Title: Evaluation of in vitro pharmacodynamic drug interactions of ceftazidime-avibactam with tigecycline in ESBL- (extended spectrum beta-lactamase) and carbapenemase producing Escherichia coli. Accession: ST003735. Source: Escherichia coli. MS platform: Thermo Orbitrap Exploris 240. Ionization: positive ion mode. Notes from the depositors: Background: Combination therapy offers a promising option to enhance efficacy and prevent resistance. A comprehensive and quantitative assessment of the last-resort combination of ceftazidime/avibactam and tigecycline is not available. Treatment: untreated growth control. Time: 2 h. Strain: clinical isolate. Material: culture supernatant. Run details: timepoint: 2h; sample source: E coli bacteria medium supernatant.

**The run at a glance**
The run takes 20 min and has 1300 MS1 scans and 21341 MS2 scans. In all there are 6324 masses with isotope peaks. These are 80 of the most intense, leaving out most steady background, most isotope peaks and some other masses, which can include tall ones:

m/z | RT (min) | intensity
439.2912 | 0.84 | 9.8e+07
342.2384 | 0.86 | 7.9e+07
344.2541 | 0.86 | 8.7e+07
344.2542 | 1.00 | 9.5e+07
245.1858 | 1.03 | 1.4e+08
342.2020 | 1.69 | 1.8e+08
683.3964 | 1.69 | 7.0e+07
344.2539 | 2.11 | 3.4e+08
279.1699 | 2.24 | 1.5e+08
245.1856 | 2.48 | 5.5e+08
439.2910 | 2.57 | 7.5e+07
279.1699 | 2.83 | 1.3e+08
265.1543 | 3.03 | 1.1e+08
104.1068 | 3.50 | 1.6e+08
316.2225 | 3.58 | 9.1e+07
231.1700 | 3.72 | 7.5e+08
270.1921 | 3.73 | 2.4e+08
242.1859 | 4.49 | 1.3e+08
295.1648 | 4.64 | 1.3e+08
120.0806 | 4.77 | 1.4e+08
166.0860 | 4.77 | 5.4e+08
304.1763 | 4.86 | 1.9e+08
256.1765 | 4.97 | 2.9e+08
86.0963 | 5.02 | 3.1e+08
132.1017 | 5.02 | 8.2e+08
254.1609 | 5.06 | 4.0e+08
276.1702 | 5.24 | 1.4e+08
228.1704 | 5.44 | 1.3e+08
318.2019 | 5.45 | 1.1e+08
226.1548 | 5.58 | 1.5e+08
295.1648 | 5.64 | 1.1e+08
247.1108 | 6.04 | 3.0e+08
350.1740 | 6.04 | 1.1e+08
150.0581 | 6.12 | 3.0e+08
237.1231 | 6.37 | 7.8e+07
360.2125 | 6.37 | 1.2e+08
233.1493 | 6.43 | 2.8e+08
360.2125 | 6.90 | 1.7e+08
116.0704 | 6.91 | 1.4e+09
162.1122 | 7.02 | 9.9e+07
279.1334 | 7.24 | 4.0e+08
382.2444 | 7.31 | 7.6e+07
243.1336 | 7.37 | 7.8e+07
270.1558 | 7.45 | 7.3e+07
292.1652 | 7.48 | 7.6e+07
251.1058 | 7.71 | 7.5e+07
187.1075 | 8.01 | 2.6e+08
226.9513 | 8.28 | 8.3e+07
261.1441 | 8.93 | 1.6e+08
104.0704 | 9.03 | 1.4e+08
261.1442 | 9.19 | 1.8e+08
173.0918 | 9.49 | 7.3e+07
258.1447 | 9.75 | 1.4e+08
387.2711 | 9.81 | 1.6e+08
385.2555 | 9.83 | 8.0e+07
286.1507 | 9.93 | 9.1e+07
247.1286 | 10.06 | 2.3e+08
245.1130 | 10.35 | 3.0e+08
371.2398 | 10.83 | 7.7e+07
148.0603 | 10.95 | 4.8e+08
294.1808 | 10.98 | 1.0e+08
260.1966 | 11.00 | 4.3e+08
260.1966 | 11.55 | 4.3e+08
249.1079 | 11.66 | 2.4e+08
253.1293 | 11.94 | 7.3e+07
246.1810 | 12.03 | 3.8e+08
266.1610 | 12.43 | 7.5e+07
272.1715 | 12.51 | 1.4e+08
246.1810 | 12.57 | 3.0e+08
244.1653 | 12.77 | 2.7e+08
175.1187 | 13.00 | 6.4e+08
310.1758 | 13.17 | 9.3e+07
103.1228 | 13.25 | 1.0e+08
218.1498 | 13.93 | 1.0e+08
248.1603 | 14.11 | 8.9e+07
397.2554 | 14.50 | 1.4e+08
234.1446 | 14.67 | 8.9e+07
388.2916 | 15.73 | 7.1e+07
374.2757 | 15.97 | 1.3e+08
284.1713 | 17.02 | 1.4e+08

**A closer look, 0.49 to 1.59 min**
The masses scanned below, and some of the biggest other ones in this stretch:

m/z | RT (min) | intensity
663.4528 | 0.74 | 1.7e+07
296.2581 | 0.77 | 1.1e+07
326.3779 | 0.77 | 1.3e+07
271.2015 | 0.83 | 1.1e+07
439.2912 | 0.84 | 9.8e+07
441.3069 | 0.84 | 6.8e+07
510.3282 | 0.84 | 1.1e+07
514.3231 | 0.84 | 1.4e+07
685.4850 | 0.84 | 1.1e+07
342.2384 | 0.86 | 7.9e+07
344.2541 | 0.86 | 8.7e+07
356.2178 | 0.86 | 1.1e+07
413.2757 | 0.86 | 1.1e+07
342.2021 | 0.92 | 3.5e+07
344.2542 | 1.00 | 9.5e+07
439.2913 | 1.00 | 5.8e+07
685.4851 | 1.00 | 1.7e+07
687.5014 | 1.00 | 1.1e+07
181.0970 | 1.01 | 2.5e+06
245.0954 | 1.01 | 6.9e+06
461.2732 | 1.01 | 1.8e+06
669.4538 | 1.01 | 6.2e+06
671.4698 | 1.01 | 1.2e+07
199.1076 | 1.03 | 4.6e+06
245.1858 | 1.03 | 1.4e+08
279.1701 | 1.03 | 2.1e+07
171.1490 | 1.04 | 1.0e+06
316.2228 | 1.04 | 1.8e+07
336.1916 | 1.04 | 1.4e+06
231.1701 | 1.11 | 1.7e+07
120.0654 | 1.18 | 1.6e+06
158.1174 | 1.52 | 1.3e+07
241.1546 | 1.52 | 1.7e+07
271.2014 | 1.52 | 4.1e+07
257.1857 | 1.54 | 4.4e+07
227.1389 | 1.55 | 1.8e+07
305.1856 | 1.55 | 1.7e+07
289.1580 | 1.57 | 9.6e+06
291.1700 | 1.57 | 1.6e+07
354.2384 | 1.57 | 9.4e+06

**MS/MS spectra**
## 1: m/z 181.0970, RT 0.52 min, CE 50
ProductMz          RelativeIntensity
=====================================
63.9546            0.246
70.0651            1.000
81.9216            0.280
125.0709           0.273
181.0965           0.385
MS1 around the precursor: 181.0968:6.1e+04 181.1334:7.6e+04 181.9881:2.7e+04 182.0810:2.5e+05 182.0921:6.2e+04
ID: Composition C9H13N2O2+; not identified further.
Peak assignments:
70.0651 C4H8N+ (C5H5NO2 lost)
125.0709 C6H9N2O+ (C3H4O lost)
181.0965 C9H13N2O2+ precursor

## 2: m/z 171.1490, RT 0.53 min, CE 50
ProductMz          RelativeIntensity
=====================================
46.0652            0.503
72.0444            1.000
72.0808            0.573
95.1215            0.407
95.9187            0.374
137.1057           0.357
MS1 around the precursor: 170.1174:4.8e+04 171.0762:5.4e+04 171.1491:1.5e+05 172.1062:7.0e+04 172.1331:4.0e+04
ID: C9H19N2O+; most likely C9H18N2O as [M+H]+. No structure assigned.
Peak assignments:
46.0652 C2H8N+ (C7H11NO lost)
72.0444 C3H6NO+ (C6H13N lost)
72.0808 C4H10N+ (C5H9NO lost)
Structure candidates for C9H18N2O [M+H]+, most likely first:
CC(C)C(N)C(=O)N1CCCC1, p=0.11
not listed, p=0.89

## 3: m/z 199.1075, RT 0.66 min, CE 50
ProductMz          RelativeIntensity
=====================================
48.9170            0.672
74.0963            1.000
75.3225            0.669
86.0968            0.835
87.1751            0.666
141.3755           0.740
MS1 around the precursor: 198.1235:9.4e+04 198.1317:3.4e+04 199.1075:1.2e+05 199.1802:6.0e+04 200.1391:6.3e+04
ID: Best ion formula, uncertain: C9H15N2O3+. Much of the strong signal is not assigned to this ion.

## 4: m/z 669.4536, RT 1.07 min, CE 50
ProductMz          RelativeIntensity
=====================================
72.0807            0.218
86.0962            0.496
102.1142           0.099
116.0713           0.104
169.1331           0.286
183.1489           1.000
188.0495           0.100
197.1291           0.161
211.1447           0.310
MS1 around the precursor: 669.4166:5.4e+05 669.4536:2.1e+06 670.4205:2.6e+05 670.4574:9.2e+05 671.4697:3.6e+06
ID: Best ion formula, uncertain: C33H61N6O8+.
Peak assignments:
72.0807 C4H10N+
86.0962 C5H12N+
116.0713 C5H10NO2+
169.1331 C9H17N2O+
183.1489 C10H19N2O+
197.1291 C10H17N2O2+
211.1447 C11H19N2O2+

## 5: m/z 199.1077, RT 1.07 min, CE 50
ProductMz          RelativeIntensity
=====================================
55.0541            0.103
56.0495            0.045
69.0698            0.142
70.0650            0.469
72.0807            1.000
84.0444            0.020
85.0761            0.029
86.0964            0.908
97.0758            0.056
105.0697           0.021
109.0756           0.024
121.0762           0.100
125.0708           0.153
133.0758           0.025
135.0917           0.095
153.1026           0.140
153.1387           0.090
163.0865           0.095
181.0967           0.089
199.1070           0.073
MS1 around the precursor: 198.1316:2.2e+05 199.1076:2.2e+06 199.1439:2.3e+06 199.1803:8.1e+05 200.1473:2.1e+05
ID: C9H15N2O3+; most likely C9H14N2O3 as [M+H]+. No structure assigned. The spectrum may be mixed.
Peak assignments:
55.0541 C4H7+ (C5H8N2O3 lost)
56.0495 C3H6N+ (C6H9NO3 lost)
69.0698 C5H9+ (C4H6N2O3 lost)
70.0650 C4H8N+ (C5H7NO3 lost)
72.0807 C4H10N+ (C5H5NO3 lost)
86.0964 C5H12N+ (C4H3NO3 lost)
97.0758 C5H9N2+ (C4H6O3 lost)
121.0762 C7H9N2+ (C2H6O3 lost)
125.0708 C6H9N2O+ (C3H6O2 lost)
135.0917 C8H11N2+ (CH2O2 + H2O lost)
153.1026 C8H13N2O+ (CH2O2 lost)
163.0865 C9H11N2O+ (2 H2O lost)
181.0967 C9H13N2O2+ (H2O lost)
199.1070 C9H15N2O3+ precursor

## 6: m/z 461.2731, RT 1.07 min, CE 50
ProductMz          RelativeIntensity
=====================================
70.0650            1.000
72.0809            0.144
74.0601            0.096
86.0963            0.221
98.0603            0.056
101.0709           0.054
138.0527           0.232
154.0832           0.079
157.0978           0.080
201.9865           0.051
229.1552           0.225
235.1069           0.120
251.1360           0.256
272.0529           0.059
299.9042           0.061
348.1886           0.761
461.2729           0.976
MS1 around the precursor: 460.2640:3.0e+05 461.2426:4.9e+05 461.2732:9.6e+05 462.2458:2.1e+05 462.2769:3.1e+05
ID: C22H38N4NaO5+; most likely C22H38N4O5 as [M+Na]+. No structure assigned.
Peak assignments:
70.0650 C4H8N+
72.0809 C4H10N+
74.0601 C3H8NO+
86.0963 C5H12N+
98.0603 C5H8NO+
101.0709 C4H9N2O+
138.0527 C5H9NNaO2+
154.0832 C6H13NNaO2+
235.1069 C12H15N2O3+
251.1360 C11H20N2NaO3+
348.1886 C16H27N3NaO4+ (C6H11NO lost)
461.2729 C22H38N4NaO5+ precursor
Structure candidates for C22H38N4O5 [M+Na]+, most likely first:
CC(C)CC(N)C(=O)N1CCCC1C(=O)N1CCCC1C(=O)NC(CC(C)C)C(=O)O, p=0.05
CCC(C)C(N)C(=O)N1CCCC1C(=O)N1CCCC1C(=O)NC(C(=O)O)C(C)CC (in silico), p=0.04
CCC(C)C(N)C(=O)N1CCCC1C(=O)N1CCCC1C(=O)NC(CC(C)C)C(=O)O (in silico), p=0.04
not listed, p=0.87

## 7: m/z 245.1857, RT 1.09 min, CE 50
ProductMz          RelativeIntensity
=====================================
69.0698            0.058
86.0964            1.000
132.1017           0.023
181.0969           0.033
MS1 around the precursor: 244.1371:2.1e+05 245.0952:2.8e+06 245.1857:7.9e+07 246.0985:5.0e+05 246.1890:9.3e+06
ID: [M+H]+ of C12H24N2O3; a weak lead is H-Leu-Ile-OH, CCC(C)C(NC(=O)C(N)CC(C)C)C(=O)O or something close to it. Likely class: Carboxylic acids and derivatives.
Peak assignments:
69.0698 C5H9+ (C7H16N2O3 lost)
86.0964 C5H12N+ (C7H13NO3 lost)

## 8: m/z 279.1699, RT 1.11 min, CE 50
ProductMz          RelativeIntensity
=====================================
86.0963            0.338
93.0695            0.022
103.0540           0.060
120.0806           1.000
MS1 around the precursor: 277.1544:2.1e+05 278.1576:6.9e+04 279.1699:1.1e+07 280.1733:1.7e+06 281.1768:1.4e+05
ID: [M+H]+ of C15H22N2O3; a weak lead is H-Phe-Leu-OH, CC(C)CC(NC(=O)C(N)Cc1ccccc1)C(=O)O or something close to it. Likely class: Carboxylic acids and derivatives.
Peak assignments:
86.0963 C5H12N+ (C10H11NO3 lost)
103.0540 C8H7+ (C7H16N2O3 lost)
120.0806 C8H10N+ (C7H13NO3 lost)

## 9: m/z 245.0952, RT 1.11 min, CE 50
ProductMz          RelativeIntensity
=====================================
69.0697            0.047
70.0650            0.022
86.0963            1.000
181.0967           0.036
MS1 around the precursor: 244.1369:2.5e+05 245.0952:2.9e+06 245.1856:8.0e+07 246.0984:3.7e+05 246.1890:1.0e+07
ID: C10H17N2O3S+; most likely C10H16N2O3S as [M+H]+. No structure assigned. Likely class: Carboxylic acids and derivatives. The spectrum may be mixed.
Peak assignments:
69.0697 C5H9+ (C5H8N2O3S lost)
86.0963 C5H12N+ (C5H5NO3S lost)
Structure candidates for C10H16N2O3S [M+H]+, most likely first:
Cyclo(L-Pro-OMet), C[S+]([O-])CCC1NC(=O)C2CCCN2C1=O, p=0.15
not listed, p=0.85

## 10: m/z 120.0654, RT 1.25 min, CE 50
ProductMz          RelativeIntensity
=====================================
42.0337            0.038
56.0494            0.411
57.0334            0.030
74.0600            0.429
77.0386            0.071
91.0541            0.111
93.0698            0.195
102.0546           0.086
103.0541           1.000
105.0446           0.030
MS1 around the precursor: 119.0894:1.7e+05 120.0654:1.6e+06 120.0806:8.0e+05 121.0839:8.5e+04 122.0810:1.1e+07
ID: Composition C4H10NO3+; not identified further.

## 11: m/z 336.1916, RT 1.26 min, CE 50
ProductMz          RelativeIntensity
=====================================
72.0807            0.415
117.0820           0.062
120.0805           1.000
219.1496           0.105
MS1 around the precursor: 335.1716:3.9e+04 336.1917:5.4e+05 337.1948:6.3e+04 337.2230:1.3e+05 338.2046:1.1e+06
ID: C17H26N3O4+; most likely C17H25N3O4 as [M+H]+. No structure assigned.
Peak assignments:
72.0807 C4H10N+
120.0805 C8H10N+
219.1496 C13H19N2O+ (C4H7NO3 lost)

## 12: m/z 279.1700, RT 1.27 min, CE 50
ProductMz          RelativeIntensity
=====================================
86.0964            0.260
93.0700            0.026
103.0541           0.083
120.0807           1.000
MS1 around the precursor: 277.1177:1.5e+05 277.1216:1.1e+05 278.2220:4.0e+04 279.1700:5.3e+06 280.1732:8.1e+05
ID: [M+H]+ of C15H22N2O3; a weak lead is H-Phe-Leu-OH, CC(C)CC(NC(=O)C(N)Cc1ccccc1)C(=O)O or something close to it. Likely class: Carboxylic acids and derivatives.
Peak assignments:
86.0964 C5H12N+ (C10H11NO3 lost)
103.0541 C8H7+ (C7H16N2O3 lost)
120.0807 C8H10N+ (C7H13NO3 lost)

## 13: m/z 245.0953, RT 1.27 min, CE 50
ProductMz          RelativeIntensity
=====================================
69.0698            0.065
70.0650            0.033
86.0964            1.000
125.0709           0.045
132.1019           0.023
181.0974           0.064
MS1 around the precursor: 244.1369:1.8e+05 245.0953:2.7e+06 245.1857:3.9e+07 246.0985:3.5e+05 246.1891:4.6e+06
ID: C10H17N2O3S+; most likely C10H16N2O3S as [M+H]+. No structure assigned. Likely class: Carboxylic acids and derivatives. The spectrum may be mixed.
Peak assignments:
69.0698 C5H9+ (C5H8N2O3S lost)
86.0964 C5H12N+ (C5H5NO3S lost)
125.0709 C6H9N2O+ (C4H8O2S lost)
181.0974 C9H13N2O2+ (CH4OS lost)
Structure candidates for C10H16N2O3S [M+H]+, most likely first:
Cyclo(L-Pro-OMet), C[S+]([O-])CCC1NC(=O)C2CCCN2C1=O, p=0.15
not listed, p=0.85

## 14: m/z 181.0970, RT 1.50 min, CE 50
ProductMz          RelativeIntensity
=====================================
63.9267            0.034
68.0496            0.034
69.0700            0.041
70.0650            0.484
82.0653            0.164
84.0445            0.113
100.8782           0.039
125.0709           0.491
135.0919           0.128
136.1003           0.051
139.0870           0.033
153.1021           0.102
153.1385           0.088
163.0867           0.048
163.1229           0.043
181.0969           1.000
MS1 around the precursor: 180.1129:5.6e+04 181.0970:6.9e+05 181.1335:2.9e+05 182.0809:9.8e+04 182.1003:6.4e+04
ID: This mass peaks at the same time as that of scan 5, and the two masses fit one molecule, C9H14N2O3, as [M+H]+ there and [M+H-H2O]+ here. So this ion is probably C9H13N2O2+.
Peak assignments:
68.0496 C4H6N+ (C5H7NO2 lost)
69.0700 C5H9+ (C4H4N2O2 lost)
70.0650 C4H8N+ (C5H5NO2 lost)
82.0653 C5H8N+ (C4H5NO2 lost)
84.0445 C4H6NO+ (C5H7NO lost)
125.0709 C6H9N2O+ (C3H4O lost)
135.0919 C8H11N2+ (CH2O2 lost)
136.1003 C8H12N2+•
139.0870 C7H11N2O+ (C2H2O lost)
153.1021 C8H13N2O+ (CO lost)
163.0867 C9H11N2O+ (H2O lost)
181.0969 C9H13N2O2+ precursor

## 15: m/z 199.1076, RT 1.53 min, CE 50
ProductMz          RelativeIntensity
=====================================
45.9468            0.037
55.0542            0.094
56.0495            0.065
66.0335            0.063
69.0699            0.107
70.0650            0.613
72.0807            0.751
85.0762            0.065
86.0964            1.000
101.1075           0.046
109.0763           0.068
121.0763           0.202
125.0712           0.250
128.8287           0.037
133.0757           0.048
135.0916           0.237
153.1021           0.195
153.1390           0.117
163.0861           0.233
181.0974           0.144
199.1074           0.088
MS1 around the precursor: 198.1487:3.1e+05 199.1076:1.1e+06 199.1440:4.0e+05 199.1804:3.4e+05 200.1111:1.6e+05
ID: C9H15N2O3+; most likely C9H14N2O3 as [M+H]+. No structure assigned.
Peak assignments:
55.0542 C4H7+ (C5H8N2O3 lost)
56.0495 C3H6N+ (C6H9NO3 lost)
66.0335 C4H4N+ (C5H11NO3 lost)
69.0699 C5H9+ (C4H6N2O3 lost)
70.0650 C4H8N+ (C5H7NO3 lost)
72.0807 C4H10N+ (C5H5NO3 lost)
85.0762 C4H9N2+ (C5H6O3 lost)
86.0964 C5H12N+ (C4H3NO3 lost)
101.1075 C5H13N2+ (C4H2O3 lost)
109.0763 C6H9N2+ (C3H6O3 lost)
121.0763 C7H9N2+ (C2H6O3 lost)
125.0712 C6H9N2O+ (C3H6O2 lost)
133.0757 C8H9N2+
135.0916 C8H11N2+ (CH2O2 + H2O lost)
153.1021 C8H13N2O+ (CH2O2 lost)
163.0861 C9H11N2O+ (2 H2O lost)
181.0974 C9H13N2O2+ (H2O lost)
199.1074 C9H15N2O3+ precursor

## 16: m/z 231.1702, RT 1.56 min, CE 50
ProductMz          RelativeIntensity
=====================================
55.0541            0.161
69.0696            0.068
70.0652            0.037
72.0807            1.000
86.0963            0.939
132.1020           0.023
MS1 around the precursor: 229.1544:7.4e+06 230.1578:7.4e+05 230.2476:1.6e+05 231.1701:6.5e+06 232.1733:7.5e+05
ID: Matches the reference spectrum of ValylIsoleucine. Formula C11H22N2O3, ion [M+H]+, structure CCC(C)C(NC(=O)C(N)C(C)C)C(=O)O. Alternative with the same formula: Leucylvaline (CC(C)CC(N)C(=O)NC(C(=O)O)C(C)C). (Organic acids and derivatives / Carboxylic acids and derivatives).
Peak assignments:
55.0541 C4H7+ (C7H16N2O3 lost)
70.0652 C4H8N+ (C7H15NO3 lost)
72.0807 C4H10N+ (C7H13NO3 lost)
86.0963 C5H12N+ (C6H11NO3 lost)
132.1020 C6H14NO2+ (C5H9NO lost)

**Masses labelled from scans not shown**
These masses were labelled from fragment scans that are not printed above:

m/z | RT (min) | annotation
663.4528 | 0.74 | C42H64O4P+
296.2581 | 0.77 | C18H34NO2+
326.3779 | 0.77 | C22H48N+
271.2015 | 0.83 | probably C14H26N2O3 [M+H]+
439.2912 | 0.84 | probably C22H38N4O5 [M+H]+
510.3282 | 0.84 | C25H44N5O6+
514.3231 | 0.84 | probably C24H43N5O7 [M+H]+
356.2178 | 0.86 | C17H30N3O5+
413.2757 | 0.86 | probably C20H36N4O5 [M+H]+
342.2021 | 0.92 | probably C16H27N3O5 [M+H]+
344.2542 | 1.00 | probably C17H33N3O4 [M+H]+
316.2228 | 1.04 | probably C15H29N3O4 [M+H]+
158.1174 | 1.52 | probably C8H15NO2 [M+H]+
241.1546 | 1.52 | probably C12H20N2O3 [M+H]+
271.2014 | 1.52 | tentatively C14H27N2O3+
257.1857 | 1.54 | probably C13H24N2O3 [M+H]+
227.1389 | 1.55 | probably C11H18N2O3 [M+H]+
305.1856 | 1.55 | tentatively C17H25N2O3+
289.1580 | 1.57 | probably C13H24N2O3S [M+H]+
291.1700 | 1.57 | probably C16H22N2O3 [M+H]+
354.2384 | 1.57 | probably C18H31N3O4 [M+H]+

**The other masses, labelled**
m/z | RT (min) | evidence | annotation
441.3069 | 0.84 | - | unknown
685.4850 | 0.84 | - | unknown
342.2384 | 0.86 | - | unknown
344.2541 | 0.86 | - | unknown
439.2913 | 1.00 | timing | probably [M+H]+ of the molecule that gives 461.2732 (C22H38N4O5)
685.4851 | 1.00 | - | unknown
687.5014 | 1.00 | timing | probably [2M+H]+ of the molecule that gives 344.2542 (C17H33N3O4)
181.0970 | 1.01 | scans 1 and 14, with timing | probably [M+H-H2O]+ of the molecule that gives 199.1076 (C9H14N2O3)
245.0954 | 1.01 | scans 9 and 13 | probably C10H16N2O3S [M+H]+ (the spectrum may be mixed)
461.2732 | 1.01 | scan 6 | probably C22H38N4O5 [M+Na]+
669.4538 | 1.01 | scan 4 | tentatively C33H61N6O8+
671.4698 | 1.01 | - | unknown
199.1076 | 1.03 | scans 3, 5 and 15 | probably C9H14N2O3 [M+H]+ (the spectrum may be mixed)
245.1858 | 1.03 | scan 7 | tentatively H-Leu-Ile-OH or an isomer, C12H24N2O3 [M+H]+
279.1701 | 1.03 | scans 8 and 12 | tentatively H-Phe-Leu-OH or an isomer, C15H22N2O3 [M+H]+
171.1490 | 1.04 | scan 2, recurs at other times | probably C9H18N2O [M+H]+ (perhaps background, or a peak's tail)
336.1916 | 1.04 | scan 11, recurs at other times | probably C17H25N3O4 [M+H]+ (perhaps background, or a peak's tail)
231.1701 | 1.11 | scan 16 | putatively ValylIsoleucine or an isomer, C11H22N2O3 [M+H]+
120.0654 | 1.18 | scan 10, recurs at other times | probably C4H10NO3+ (perhaps background, or a peak's tail)

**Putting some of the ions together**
- At 1.00 min, 2 masses probably come from one molecule, C17H33N3O4: 344.2542 [M+H]+ and 687.5014 [2M+H]+.
- At 1.01 min, 2 masses probably come from one molecule, C22H38N4O5: 461.2732 [M+Na]+ and 439.2913 [M+H]+.
- At 1.03 min, 2 masses probably come from one molecule, C9H14N2O3: 199.1076 [M+H]+ and 181.0970 [M+H-H2O]+.